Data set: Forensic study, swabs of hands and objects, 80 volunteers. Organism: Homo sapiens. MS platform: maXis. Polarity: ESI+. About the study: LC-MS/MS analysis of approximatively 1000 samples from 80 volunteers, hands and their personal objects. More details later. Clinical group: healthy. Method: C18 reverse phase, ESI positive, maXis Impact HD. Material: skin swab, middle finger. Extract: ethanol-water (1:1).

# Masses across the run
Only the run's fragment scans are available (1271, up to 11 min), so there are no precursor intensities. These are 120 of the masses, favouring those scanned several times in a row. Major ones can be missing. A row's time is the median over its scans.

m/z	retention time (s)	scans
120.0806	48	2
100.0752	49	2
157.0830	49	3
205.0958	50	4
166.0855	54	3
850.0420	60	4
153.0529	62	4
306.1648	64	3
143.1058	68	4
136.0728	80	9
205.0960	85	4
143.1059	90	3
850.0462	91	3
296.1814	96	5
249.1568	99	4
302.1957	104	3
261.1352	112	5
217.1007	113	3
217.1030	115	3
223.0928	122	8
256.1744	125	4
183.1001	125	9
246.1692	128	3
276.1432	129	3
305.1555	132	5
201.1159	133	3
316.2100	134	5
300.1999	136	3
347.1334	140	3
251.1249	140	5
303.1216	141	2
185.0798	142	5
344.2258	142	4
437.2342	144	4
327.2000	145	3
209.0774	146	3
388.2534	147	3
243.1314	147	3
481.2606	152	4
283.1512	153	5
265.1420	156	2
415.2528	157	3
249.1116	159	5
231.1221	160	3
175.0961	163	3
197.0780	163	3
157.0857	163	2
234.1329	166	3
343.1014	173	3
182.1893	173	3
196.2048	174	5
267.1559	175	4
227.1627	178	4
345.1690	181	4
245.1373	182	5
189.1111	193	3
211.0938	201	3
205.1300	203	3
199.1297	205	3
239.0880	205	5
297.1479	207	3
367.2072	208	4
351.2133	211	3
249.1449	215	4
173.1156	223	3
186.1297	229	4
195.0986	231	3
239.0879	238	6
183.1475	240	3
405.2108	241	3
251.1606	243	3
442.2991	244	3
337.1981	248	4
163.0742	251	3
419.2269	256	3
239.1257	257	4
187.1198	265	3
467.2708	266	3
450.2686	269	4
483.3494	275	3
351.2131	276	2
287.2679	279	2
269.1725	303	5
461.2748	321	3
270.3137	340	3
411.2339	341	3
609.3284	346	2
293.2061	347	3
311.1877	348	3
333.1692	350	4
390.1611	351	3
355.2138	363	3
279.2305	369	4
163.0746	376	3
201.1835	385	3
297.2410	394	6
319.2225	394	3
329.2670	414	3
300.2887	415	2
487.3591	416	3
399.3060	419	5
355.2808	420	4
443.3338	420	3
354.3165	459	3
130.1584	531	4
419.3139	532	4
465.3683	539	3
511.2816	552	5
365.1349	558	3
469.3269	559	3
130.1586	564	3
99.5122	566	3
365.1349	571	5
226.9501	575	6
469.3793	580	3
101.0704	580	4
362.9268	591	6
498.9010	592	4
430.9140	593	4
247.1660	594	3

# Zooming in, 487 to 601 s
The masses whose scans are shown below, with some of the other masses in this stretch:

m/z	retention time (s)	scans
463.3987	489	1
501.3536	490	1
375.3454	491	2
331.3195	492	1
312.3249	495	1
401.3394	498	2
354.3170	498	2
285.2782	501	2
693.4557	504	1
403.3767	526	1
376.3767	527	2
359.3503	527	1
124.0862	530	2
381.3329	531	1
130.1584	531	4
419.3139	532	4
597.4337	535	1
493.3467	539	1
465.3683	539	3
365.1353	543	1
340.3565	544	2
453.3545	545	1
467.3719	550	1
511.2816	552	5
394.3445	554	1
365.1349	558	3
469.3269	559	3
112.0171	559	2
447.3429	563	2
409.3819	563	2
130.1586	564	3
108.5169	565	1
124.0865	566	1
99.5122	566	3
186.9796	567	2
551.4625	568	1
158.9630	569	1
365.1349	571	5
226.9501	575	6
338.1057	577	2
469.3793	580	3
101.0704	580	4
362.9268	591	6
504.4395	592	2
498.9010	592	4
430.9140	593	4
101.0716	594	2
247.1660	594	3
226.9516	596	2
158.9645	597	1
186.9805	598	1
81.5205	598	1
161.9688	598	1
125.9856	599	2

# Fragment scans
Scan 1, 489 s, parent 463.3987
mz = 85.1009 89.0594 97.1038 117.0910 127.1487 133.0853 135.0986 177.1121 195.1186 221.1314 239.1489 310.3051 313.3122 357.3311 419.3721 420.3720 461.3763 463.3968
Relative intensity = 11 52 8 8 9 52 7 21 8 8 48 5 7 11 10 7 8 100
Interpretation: Tentatively 2-[2-[2-[2-(2-hexadecoxyethoxy)ethoxy]ethoxy]ethoxy]ethanol, CCCCCCCCCCCCCCCCOCCOCCOCCOCCOCCO or a related isomer (C26H54O6, [M+H]+). Likely class: Organooxygen compounds.
Candidates for C26H54O6 [M+H]+, with the chance of each: 0.42 2-[2-[2-[2-(2-hexadecoxyethoxy)ethoxy]ethoxy]ethoxy]ethanol, CCCCCCCCCCCCCCCCOCCOCCOCCOCCOCCO; 0.58 something else
Assigned peaks: 463.3968: C26H55O6+ precursor; 419.3721: C24H51O5+ loss of C2H4O; 239.1489: C10H23O6+; 127.1487: C9H19+; 117.0910: C6H13O2+; 85.1009: C6H13+

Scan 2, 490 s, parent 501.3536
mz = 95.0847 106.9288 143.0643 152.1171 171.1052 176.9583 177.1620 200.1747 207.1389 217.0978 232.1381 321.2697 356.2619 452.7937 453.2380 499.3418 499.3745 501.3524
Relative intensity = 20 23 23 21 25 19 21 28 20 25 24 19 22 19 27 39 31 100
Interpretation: Elutes with scan 1, and together they fit one molecule, C26H54O6, as [M+H]+ there and [M+K]+ here. The ion is then C26H54KO6+.

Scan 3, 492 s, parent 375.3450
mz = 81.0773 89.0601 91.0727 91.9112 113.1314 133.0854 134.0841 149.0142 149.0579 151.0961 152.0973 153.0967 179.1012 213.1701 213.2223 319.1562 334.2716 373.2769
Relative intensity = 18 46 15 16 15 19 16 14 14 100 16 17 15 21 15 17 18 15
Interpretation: C22H47O4+; most likely C22H46O4 as [M+H]+. No structure assigned. Some main peaks are unassigned, so the spectrum may be mixed.

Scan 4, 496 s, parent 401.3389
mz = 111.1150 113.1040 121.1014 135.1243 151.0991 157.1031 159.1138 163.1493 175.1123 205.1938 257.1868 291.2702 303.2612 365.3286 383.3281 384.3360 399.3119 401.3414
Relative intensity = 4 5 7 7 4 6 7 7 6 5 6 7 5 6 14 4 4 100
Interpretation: Ion formula probably C27H45O2+.

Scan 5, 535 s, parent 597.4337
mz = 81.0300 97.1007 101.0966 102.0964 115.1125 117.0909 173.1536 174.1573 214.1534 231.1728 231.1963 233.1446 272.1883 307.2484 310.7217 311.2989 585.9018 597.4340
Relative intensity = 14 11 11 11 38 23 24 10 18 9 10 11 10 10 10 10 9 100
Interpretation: By mass alone: 115.1125 C7H15O+, 101.0966 C6H13O+, 97.1007 C7H13+. No formula scored well. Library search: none.

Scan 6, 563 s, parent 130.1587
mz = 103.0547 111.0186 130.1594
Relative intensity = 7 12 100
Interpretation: Ion formula probably C8H20N+. A better scan would help confirm this.

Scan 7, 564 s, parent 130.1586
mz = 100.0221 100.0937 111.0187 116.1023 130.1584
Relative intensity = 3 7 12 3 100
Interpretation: Ion formula probably C8H20N+.

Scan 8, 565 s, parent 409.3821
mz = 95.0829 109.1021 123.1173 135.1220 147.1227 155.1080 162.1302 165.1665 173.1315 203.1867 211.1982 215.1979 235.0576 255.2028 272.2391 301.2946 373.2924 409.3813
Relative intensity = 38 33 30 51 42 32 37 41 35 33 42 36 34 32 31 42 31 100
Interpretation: Ion formula probably C30H49+. A better scan would help confirm this. Some main peaks are unassigned, so the spectrum may be mixed.

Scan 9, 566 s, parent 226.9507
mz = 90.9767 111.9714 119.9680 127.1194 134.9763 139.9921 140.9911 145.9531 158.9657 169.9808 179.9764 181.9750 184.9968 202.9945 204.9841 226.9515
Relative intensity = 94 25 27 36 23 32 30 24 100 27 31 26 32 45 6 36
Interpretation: Likely salt cluster ion. A better scan would help confirm this.

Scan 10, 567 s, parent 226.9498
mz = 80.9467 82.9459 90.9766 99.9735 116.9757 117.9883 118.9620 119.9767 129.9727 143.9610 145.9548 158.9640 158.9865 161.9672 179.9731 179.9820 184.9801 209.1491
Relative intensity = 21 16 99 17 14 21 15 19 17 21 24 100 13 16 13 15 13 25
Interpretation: Likely salt cluster ion. A better scan would help confirm this.

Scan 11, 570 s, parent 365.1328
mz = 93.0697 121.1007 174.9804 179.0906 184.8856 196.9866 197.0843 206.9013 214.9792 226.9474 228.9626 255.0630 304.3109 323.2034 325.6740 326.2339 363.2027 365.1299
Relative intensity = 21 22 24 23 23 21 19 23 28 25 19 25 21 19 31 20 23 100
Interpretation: By mass alone: 121.1007 C9H13+, 93.0697 C7H9+. No formula scored well. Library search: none.

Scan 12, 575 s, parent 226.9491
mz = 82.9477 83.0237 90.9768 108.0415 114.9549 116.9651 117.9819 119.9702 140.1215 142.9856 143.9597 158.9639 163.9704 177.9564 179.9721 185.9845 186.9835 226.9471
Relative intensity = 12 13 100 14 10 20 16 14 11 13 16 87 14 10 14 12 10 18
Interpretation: Likely salt cluster ion. A better scan would help confirm this.

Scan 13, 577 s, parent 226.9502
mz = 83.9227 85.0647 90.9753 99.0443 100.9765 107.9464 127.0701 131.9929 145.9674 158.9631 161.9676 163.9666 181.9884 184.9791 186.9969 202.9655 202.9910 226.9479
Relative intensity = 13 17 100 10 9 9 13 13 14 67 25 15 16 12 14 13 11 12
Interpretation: Likely salt cluster ion. A better scan would help confirm this.

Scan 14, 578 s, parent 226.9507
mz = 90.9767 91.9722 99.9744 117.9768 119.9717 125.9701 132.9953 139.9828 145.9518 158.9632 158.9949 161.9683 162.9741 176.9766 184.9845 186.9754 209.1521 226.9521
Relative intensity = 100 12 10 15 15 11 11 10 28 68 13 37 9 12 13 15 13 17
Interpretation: Likely salt cluster ion. A better scan would help confirm this.

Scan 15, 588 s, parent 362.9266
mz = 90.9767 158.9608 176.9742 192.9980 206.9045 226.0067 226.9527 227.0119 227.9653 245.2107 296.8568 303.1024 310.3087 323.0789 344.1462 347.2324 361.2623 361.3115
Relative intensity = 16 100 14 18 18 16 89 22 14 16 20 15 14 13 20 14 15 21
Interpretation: Likely salt cluster ion. A better scan would help confirm this.

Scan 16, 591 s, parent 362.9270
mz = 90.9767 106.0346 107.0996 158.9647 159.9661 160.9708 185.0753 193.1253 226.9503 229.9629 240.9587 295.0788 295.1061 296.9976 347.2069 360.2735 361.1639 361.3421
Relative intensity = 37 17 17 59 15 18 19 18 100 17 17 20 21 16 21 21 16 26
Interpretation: Likely salt cluster ion. A better scan would help confirm this.

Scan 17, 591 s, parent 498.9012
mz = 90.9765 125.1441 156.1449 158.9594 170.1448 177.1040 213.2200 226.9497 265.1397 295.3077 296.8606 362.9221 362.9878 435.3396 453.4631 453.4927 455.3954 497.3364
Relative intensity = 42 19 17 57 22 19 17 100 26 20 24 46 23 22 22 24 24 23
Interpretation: Likely salt cluster ion. A better scan would help confirm this.

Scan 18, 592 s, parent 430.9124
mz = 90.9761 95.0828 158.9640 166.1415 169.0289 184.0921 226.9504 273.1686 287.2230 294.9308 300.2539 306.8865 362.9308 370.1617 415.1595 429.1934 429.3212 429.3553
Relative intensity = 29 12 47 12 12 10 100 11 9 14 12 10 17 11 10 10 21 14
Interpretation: Likely salt cluster ion. A better scan would help confirm this.

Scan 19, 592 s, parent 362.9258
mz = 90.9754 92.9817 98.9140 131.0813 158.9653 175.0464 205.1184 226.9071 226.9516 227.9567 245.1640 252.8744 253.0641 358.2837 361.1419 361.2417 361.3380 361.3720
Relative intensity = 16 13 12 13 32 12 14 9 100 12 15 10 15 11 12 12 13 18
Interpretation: Likely salt cluster ion. A better scan would help confirm this.

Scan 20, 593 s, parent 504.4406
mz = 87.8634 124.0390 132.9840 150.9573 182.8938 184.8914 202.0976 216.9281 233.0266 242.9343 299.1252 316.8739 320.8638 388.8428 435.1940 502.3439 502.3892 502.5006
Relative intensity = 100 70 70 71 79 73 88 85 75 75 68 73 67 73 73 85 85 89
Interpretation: Ion formula probably C30H59NNaO3+. This ion alone may not settle the call. Some main peaks are unassigned, so the spectrum may be mixed.

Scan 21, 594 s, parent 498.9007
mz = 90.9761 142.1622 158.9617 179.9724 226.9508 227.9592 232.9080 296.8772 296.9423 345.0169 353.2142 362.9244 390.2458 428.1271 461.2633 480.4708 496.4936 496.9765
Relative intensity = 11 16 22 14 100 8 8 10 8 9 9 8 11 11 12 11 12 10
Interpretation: Likely salt cluster ion. A better scan would help confirm this.

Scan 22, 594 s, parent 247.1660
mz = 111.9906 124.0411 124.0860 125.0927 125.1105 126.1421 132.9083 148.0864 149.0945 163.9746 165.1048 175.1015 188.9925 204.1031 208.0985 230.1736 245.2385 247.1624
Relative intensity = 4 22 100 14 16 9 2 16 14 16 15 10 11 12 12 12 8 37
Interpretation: Ion formula probably C12H19N6+. A better scan would help confirm this.

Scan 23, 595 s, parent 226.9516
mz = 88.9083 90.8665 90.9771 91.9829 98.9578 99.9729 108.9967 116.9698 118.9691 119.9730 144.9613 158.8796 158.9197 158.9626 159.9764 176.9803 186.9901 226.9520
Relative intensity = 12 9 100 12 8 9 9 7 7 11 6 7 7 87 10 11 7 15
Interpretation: Likely salt cluster ion. A better scan would help confirm this.

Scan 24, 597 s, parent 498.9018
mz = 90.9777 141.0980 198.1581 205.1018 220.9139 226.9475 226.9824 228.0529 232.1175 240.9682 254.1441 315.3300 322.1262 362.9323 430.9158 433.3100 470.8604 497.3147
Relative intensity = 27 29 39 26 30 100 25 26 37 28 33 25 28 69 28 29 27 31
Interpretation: Likely salt cluster ion. A better scan would help confirm this.

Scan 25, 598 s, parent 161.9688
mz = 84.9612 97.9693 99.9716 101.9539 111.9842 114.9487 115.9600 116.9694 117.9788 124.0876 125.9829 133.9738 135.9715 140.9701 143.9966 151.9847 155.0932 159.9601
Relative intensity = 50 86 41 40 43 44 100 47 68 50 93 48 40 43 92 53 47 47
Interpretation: Precursor loses CO to 133.9738, CO2 to 117.9788. No formula scored well. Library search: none.

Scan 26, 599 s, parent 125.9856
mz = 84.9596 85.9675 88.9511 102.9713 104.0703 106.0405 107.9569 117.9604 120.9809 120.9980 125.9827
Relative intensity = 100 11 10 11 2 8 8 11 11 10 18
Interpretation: Likely calcium adduct ion: CaC3H4NO2+. A better scan would help confirm this.

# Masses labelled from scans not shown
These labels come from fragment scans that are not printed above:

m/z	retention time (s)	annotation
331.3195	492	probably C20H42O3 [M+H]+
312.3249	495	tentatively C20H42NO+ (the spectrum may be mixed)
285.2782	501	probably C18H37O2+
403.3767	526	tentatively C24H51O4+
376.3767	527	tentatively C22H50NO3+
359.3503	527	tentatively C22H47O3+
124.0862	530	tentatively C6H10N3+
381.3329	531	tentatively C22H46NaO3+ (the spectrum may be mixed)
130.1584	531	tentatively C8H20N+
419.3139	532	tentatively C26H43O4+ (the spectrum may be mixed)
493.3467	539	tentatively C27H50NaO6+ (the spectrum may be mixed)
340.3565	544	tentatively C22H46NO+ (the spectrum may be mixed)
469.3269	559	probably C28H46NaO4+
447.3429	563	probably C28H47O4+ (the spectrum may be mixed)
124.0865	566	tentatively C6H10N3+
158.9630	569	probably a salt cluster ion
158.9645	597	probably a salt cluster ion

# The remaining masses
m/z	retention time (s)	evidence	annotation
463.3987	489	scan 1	tentatively 2-[2-[2-[2-(2-hexadecoxyethoxy)ethoxy]ethoxy]ethoxy]ethanol or an isomer, C26H54O6 [M+H]+, usually a lab contaminant
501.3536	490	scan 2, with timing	probably [M+K]+ of the molecule that gives 463.3987 (C26H54O6), usually a lab contaminant
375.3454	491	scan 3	probably C22H46O4 [M+H]+ (the spectrum may be mixed)
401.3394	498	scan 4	tentatively C27H45O2+
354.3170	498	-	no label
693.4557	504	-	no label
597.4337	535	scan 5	no label
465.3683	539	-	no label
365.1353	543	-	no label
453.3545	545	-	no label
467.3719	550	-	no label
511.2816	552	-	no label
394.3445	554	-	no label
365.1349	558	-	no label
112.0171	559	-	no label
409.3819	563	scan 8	tentatively C30H49+ (the spectrum may be mixed)
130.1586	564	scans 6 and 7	tentatively C8H20N+
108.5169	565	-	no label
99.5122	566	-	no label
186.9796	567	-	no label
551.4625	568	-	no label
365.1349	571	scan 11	no label
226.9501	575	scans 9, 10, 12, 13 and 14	probably a salt cluster ion
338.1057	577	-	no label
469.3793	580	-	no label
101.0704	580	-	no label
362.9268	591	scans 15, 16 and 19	probably a salt cluster ion
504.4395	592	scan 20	tentatively C30H59NNaO3+ (the spectrum may be mixed)
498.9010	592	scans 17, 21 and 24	probably a salt cluster ion
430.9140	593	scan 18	probably a salt cluster ion
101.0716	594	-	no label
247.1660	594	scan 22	tentatively C12H19N6+
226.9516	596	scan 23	probably a salt cluster ion
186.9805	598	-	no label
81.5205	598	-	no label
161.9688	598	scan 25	no label
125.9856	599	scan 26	probably a calcium adduct ion

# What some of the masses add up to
- At 489 s, 2 masses probably come from one molecule, tentatively 2-[2-[2-[2-(2-hexadecoxyethoxy)ethoxy]ethoxy]ethoxy]ethanol or an isomer (C26H54O6), usually a lab contaminant: 463.3987 [M+H]+ and 501.3536 [M+K]+.